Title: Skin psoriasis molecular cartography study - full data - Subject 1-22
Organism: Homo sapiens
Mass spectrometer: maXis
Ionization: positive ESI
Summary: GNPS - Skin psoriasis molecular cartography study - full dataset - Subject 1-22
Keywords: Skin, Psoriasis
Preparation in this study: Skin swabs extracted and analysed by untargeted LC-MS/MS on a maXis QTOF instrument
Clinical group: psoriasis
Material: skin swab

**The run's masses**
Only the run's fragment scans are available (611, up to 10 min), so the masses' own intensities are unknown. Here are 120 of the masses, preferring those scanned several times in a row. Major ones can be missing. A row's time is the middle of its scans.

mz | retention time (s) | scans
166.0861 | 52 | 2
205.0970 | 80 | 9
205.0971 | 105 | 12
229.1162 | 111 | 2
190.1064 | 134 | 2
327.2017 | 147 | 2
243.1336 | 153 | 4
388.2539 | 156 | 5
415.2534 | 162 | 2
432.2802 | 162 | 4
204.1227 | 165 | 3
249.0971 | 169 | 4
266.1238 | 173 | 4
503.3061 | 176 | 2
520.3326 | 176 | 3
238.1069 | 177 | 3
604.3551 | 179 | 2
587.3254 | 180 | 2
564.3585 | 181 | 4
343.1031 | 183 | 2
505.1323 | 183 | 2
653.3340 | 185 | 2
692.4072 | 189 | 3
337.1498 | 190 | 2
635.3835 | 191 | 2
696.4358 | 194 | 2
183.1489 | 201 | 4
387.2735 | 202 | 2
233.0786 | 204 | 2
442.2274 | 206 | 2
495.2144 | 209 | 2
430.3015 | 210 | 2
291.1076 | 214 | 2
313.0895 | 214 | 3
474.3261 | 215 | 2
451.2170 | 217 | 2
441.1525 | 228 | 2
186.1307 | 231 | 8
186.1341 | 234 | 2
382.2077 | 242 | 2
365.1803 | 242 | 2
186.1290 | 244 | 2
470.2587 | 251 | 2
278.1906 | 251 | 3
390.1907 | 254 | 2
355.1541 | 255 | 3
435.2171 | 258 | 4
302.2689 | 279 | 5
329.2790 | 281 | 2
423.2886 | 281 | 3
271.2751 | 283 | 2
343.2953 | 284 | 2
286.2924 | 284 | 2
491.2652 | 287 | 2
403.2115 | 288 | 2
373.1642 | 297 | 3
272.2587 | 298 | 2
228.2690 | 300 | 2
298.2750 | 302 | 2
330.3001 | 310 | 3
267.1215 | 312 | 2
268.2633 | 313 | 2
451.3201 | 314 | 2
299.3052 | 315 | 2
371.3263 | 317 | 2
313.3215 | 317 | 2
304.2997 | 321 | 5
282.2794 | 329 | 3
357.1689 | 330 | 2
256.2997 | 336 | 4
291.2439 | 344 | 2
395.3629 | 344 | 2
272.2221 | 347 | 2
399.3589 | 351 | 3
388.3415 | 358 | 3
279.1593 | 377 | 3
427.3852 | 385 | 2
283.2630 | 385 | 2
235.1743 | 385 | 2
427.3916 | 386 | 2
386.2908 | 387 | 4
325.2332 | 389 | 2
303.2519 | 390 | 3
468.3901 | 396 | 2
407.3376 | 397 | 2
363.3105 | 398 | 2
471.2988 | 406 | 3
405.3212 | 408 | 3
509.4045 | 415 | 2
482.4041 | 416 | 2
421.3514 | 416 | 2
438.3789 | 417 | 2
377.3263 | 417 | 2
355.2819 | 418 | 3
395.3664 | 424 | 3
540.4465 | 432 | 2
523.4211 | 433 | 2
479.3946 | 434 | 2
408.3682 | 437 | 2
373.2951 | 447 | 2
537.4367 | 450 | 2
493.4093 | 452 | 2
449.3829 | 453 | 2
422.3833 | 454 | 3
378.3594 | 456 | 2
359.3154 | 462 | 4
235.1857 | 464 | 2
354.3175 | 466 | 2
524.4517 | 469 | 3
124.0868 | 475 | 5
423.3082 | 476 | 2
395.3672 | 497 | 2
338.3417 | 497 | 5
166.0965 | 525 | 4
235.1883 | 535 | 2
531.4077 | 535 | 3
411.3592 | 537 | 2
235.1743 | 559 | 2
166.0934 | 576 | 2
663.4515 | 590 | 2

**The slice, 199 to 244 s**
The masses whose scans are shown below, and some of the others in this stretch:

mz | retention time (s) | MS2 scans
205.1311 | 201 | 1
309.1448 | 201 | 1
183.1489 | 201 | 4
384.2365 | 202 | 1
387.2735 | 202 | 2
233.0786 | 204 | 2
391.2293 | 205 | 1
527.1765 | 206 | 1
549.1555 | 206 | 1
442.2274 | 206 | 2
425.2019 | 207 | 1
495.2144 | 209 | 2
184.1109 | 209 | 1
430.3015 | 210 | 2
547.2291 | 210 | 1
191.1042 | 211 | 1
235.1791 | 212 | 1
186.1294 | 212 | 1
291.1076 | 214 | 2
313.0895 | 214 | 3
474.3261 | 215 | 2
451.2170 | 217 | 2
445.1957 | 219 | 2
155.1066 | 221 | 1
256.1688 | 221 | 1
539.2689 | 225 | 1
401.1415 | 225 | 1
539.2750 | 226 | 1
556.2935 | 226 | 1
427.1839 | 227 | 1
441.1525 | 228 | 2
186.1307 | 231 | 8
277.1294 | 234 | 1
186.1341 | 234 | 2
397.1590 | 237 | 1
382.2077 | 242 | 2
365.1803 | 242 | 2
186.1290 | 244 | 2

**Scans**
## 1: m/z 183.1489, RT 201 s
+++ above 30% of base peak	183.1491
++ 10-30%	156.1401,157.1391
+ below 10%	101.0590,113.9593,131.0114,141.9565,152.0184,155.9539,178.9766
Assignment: Composition C10H19N2O+; not identified further. This scan alone may not settle the call.

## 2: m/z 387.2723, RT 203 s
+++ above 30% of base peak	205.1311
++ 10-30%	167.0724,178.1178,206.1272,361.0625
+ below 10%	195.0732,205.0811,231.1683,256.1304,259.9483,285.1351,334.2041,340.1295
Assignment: Ion formula probably C20H36N4NaO2+. This scan alone may not settle the call.
Peaks:
- 256.1304 = C14H19NNaO2+ (loss of C6H17N3)
- 205.1311 = C10H18N2NaO+ (loss of C10H18N2O)
- 167.0724 = C12H9N+•

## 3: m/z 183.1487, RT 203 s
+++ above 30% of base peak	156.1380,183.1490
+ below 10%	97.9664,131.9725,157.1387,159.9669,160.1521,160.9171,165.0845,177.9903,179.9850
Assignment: C10H19N2O+; most likely C10H18N2O as [M+H]+. No structure assigned. This scan alone may not settle the call.
Peaks:
- 183.1490 = precursor
- 156.1380 = C9H18NO+ (loss of HCN)

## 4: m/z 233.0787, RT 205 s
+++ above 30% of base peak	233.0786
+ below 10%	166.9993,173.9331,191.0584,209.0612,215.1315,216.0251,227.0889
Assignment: Composition C11H14NaO4+; not identified further. This scan alone may not settle the call.

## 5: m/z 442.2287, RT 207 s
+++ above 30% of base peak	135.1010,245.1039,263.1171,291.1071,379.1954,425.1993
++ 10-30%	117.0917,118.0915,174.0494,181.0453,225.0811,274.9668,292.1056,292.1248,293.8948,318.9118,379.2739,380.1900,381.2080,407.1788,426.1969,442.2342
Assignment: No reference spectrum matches. No formula scored well. Fragments with one fitting formula: 135.1010 C6H15O3+, 117.0917 C6H13O2+.

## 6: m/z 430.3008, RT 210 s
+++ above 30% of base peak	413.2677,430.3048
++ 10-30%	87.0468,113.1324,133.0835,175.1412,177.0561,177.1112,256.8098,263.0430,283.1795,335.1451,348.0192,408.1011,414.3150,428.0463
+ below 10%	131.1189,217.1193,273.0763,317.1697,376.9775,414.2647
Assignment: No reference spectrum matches. No formula scored well. Fragments with one fitting formula: 131.1189 C6H15N2O+, 113.1324 C8H17+.

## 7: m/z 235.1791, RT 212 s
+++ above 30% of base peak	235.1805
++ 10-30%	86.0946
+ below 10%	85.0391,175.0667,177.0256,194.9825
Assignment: Ion formula probably C14H23N2O+. This scan alone may not settle the call.

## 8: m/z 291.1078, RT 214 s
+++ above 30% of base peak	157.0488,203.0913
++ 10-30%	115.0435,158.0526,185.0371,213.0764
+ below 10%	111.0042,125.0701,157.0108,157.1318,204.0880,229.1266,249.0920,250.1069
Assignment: Ion formula probably C12H19O8+. This scan alone may not settle the call.
Peaks:
- 213.0764 = C10H13O5+ (loss of C2H6O3)
- 203.0913 = C9H15O5+ (loss of C3H4O3)
- 157.0488 = C7H9O4+ (loss of C5H10O4)

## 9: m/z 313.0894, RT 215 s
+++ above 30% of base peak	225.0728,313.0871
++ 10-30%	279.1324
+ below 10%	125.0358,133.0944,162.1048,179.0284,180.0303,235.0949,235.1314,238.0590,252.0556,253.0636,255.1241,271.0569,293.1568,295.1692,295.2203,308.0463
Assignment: Ion formula probably C12H18NaO8+.
Peaks:
- 313.0871 = precursor
- 235.0949 = C11H16NaO4+ (loss of CH2O4)
- 225.0728 = C9H14NaO5+ (loss of C3H4O3)

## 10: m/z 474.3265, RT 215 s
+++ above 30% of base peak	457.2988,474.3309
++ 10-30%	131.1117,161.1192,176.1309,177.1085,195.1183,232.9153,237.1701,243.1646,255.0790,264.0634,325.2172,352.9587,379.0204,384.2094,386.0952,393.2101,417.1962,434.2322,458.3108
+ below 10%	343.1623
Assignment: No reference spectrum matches. No formula scored well. Losses from the precursor: NH3 to 457.2988.

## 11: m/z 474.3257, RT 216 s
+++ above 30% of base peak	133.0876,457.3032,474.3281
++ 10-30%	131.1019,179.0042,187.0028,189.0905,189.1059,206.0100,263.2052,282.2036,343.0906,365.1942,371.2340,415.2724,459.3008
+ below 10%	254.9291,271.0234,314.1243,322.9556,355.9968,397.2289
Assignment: Ion formula probably C21H48NO10+. Another ion of the same compound would help confirm this.

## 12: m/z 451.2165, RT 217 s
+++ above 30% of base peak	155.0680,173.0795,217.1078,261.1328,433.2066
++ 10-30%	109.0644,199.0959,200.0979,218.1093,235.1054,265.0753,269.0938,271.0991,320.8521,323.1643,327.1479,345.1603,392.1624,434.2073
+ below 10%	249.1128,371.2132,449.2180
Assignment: C20H35O11+; most likely C20H34O11 as [M+H]+. No structure assigned. This scan alone may not settle the call.
Peaks:
- 433.2066 = C20H33O10+ (loss of H2O)
- 261.1328 = C12H21O6+ (loss of C8H14O5)
- 217.1078 = C10H17O5+
- 199.0959 = C10H15O4+
- 173.0795 = C8H13O4+
- 109.0644 = C7H9O+
Possible structures for C20H34O11 [M+H]+ (probability):
- O=C(O)CCCCC(=O)OCCOCCOC(=O)CCCCC(=O)OCCOCCO (in silico) 7%
- O=C(CCCCC(=O)OCCOCCOC(=O)CCCCC(=O)OCCO)OCCO (in silico) 5%
- other 88%

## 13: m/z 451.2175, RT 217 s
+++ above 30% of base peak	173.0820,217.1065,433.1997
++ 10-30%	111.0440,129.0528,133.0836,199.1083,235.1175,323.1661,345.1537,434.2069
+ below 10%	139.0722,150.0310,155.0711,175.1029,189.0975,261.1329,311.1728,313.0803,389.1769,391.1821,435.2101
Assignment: C20H35O11+; most likely C20H34O11 as [M+H]+. No structure assigned. Likely class: Carboxylic acids and derivatives. This scan alone may not settle the call.
Peaks:
- 345.1537 = C16H25O8+ (loss of C4H10O3)
- 261.1329 = C12H21O6+ (loss of C8H14O5)
- 235.1175 = C10H19O6+
- 217.1065 = C10H17O5+
- 173.0820 = C8H13O4+
- 155.0711 = C8H11O3+
- 111.0440 = C6H7O2+
Possible structures for C20H34O11 [M+H]+ (probability):
- O=C(O)CCCCC(=O)OCCOCCOC(=O)CCCCC(=O)OCCOCCO (in silico) 7%
- O=C(CCCCC(=O)OCCOCCOC(=O)CCCCC(=O)OCCO)OCCO (in silico) 5%
- other 88%

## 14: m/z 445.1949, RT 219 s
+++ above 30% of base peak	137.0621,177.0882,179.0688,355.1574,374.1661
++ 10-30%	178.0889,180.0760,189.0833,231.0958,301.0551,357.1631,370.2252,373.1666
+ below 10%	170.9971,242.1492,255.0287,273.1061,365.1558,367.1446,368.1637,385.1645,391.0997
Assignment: Ion formula probably C23H29N2O7+. This scan alone may not settle the call.

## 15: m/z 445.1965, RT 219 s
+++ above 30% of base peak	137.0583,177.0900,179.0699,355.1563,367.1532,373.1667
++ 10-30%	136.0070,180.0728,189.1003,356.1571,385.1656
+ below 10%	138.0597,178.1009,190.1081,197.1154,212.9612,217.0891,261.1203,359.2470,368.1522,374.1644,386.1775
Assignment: Ion formula probably C23H29N2O7+.
Peaks:
- 385.1656 = C22H25O6+ (loss of CH4N2O)
- 373.1667 = C21H25O6+ (loss of C2H4N2O)
- 367.1532 = C22H23O5+ (loss of CH6N2O2)
- 355.1563 = C21H23O5+ (loss of C2H6N2O2)
- 190.1081 = C8H16NO4+
- 179.0699 = C10H11O3+
- 177.0900 = C11H13O2+

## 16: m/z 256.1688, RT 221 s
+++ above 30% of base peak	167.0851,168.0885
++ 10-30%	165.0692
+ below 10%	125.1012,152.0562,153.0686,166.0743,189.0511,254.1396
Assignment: Composition C17H22NO+; not identified further. This scan alone may not settle the call.
Peaks:
- 167.0851 = C13H11+ (loss of C4H11NO)
- 153.0686 = C12H9+ (loss of C5H13NO)

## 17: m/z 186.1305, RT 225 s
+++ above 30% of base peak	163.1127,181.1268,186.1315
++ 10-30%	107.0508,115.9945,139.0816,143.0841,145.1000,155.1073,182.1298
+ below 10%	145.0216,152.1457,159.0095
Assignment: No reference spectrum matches. No formula scored well.

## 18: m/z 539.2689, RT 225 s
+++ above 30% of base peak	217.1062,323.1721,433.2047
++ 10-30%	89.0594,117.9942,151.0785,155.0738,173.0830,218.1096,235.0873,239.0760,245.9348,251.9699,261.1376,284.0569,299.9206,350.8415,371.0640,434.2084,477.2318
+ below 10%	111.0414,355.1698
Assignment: C24H43O13+; most likely C24H42O13 as [M+H]+. No structure assigned. Likely class: Carboxylic acids and derivatives. This scan alone may not settle the call.
Peaks:
- 477.2318 = C22H37O11+ (loss of C2H6O2)
- 433.2047 = C20H33O10+ (loss of C4H10O3)
- 323.1721 = C14H27O8+
- 239.0760 = C8H15O8+
- 217.1062 = C10H17O5+
- 89.0594 = C4H9O2+
Possible structures for C24H42O13 [M+H]+ (probability):
- O=C(CCCCC(=O)OCCOCCOC(=O)CCCCC(=O)OCCOCCO)OCCOCCO (in silico) 11%
- other 89%

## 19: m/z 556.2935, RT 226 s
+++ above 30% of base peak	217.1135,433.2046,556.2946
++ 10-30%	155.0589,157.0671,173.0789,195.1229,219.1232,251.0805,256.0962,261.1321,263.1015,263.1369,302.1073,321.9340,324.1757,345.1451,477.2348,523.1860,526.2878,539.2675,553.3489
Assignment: Elutes with scan 18, and together they fit one molecule, C24H42O13, as [M+H]+ there and [M+NH4]+ here. The ion is then C24H46NO13+.

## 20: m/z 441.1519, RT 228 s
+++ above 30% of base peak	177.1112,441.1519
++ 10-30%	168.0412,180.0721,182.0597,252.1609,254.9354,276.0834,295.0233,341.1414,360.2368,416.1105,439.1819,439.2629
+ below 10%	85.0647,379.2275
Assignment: Ion formula probably C22H26NaO8+. This scan alone may not settle the call.

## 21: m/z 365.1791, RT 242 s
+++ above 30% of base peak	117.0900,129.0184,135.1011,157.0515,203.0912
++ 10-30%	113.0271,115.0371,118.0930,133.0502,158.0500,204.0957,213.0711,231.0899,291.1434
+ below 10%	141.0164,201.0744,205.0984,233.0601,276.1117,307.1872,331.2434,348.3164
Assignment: Ion formula probably C16H29O9+. Another ion of the same compound would help confirm this.
Peaks:
- 291.1434 = C13H23O7+ (loss of C3H6O2)
- 203.0912 = C9H15O5+ (loss of C7H14O4)
- 201.0744 = C9H13O5+ (loss of C7H16O4)
- 135.1011 = C6H15O3+
- 133.0502 = C5H9O4+
- 129.0184 = C5H5O4+
- 117.0900 = C6H13O2+

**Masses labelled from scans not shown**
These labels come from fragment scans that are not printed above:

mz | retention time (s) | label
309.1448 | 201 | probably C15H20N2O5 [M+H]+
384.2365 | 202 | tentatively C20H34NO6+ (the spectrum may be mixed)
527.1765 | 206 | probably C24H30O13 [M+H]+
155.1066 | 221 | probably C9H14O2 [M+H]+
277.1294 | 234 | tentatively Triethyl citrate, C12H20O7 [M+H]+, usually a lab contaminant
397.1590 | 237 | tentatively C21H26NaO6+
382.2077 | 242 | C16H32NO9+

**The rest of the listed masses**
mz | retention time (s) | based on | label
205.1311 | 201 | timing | probably [M+Na]+ of the molecule that gives 183.1489 (C10H18N2O)
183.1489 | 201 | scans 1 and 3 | probably C10H18N2O [M+H]+
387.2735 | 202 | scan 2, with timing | probably [2M+Na]+ of the molecule that gives 183.1489 (C10H18N2O)
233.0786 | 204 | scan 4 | probably C11H14NaO4+
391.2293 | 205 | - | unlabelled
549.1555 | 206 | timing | probably [M+Na]+ of the molecule that gives 527.1765 (C24H30O13)
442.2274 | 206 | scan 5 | unlabelled
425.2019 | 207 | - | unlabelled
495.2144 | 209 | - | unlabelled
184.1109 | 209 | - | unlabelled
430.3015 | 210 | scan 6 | unlabelled
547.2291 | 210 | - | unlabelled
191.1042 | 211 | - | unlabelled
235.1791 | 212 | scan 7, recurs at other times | tentatively C14H23N2O+ (perhaps background, or a peak's tail)
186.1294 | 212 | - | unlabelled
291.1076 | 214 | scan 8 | tentatively C12H19O8+
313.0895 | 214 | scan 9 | tentatively C12H18NaO8+
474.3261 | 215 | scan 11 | tentatively C21H48NO10+
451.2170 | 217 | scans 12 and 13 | probably C20H34O11 [M+H]+
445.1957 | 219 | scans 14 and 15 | tentatively C23H29N2O7+
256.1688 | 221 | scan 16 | probably C17H22NO+
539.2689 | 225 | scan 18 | probably C24H42O13 [M+H]+
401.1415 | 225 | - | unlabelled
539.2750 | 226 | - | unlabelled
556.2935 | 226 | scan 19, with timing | probably [M+NH4]+ of the molecule that gives 539.2689 (C24H42O13)
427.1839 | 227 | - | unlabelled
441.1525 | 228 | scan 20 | tentatively C22H26NaO8+
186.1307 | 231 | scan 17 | unlabelled
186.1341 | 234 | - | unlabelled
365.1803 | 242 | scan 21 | tentatively C16H29O9+
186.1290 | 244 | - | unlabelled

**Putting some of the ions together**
- At 201 s, 3 masses probably come from one molecule, C10H18N2O: 183.1489 [M+H]+, 205.1311 [M+Na]+ and 387.2735 [2M+Na]+.
- At 206 s, 2 masses probably come from one molecule, C24H30O13: 527.1765 [M+H]+ and 549.1555 [M+Na]+.
- At 225 s, 2 masses probably come from one molecule, C24H42O13: 539.2689 [M+H]+ and 556.2935 [M+NH4]+.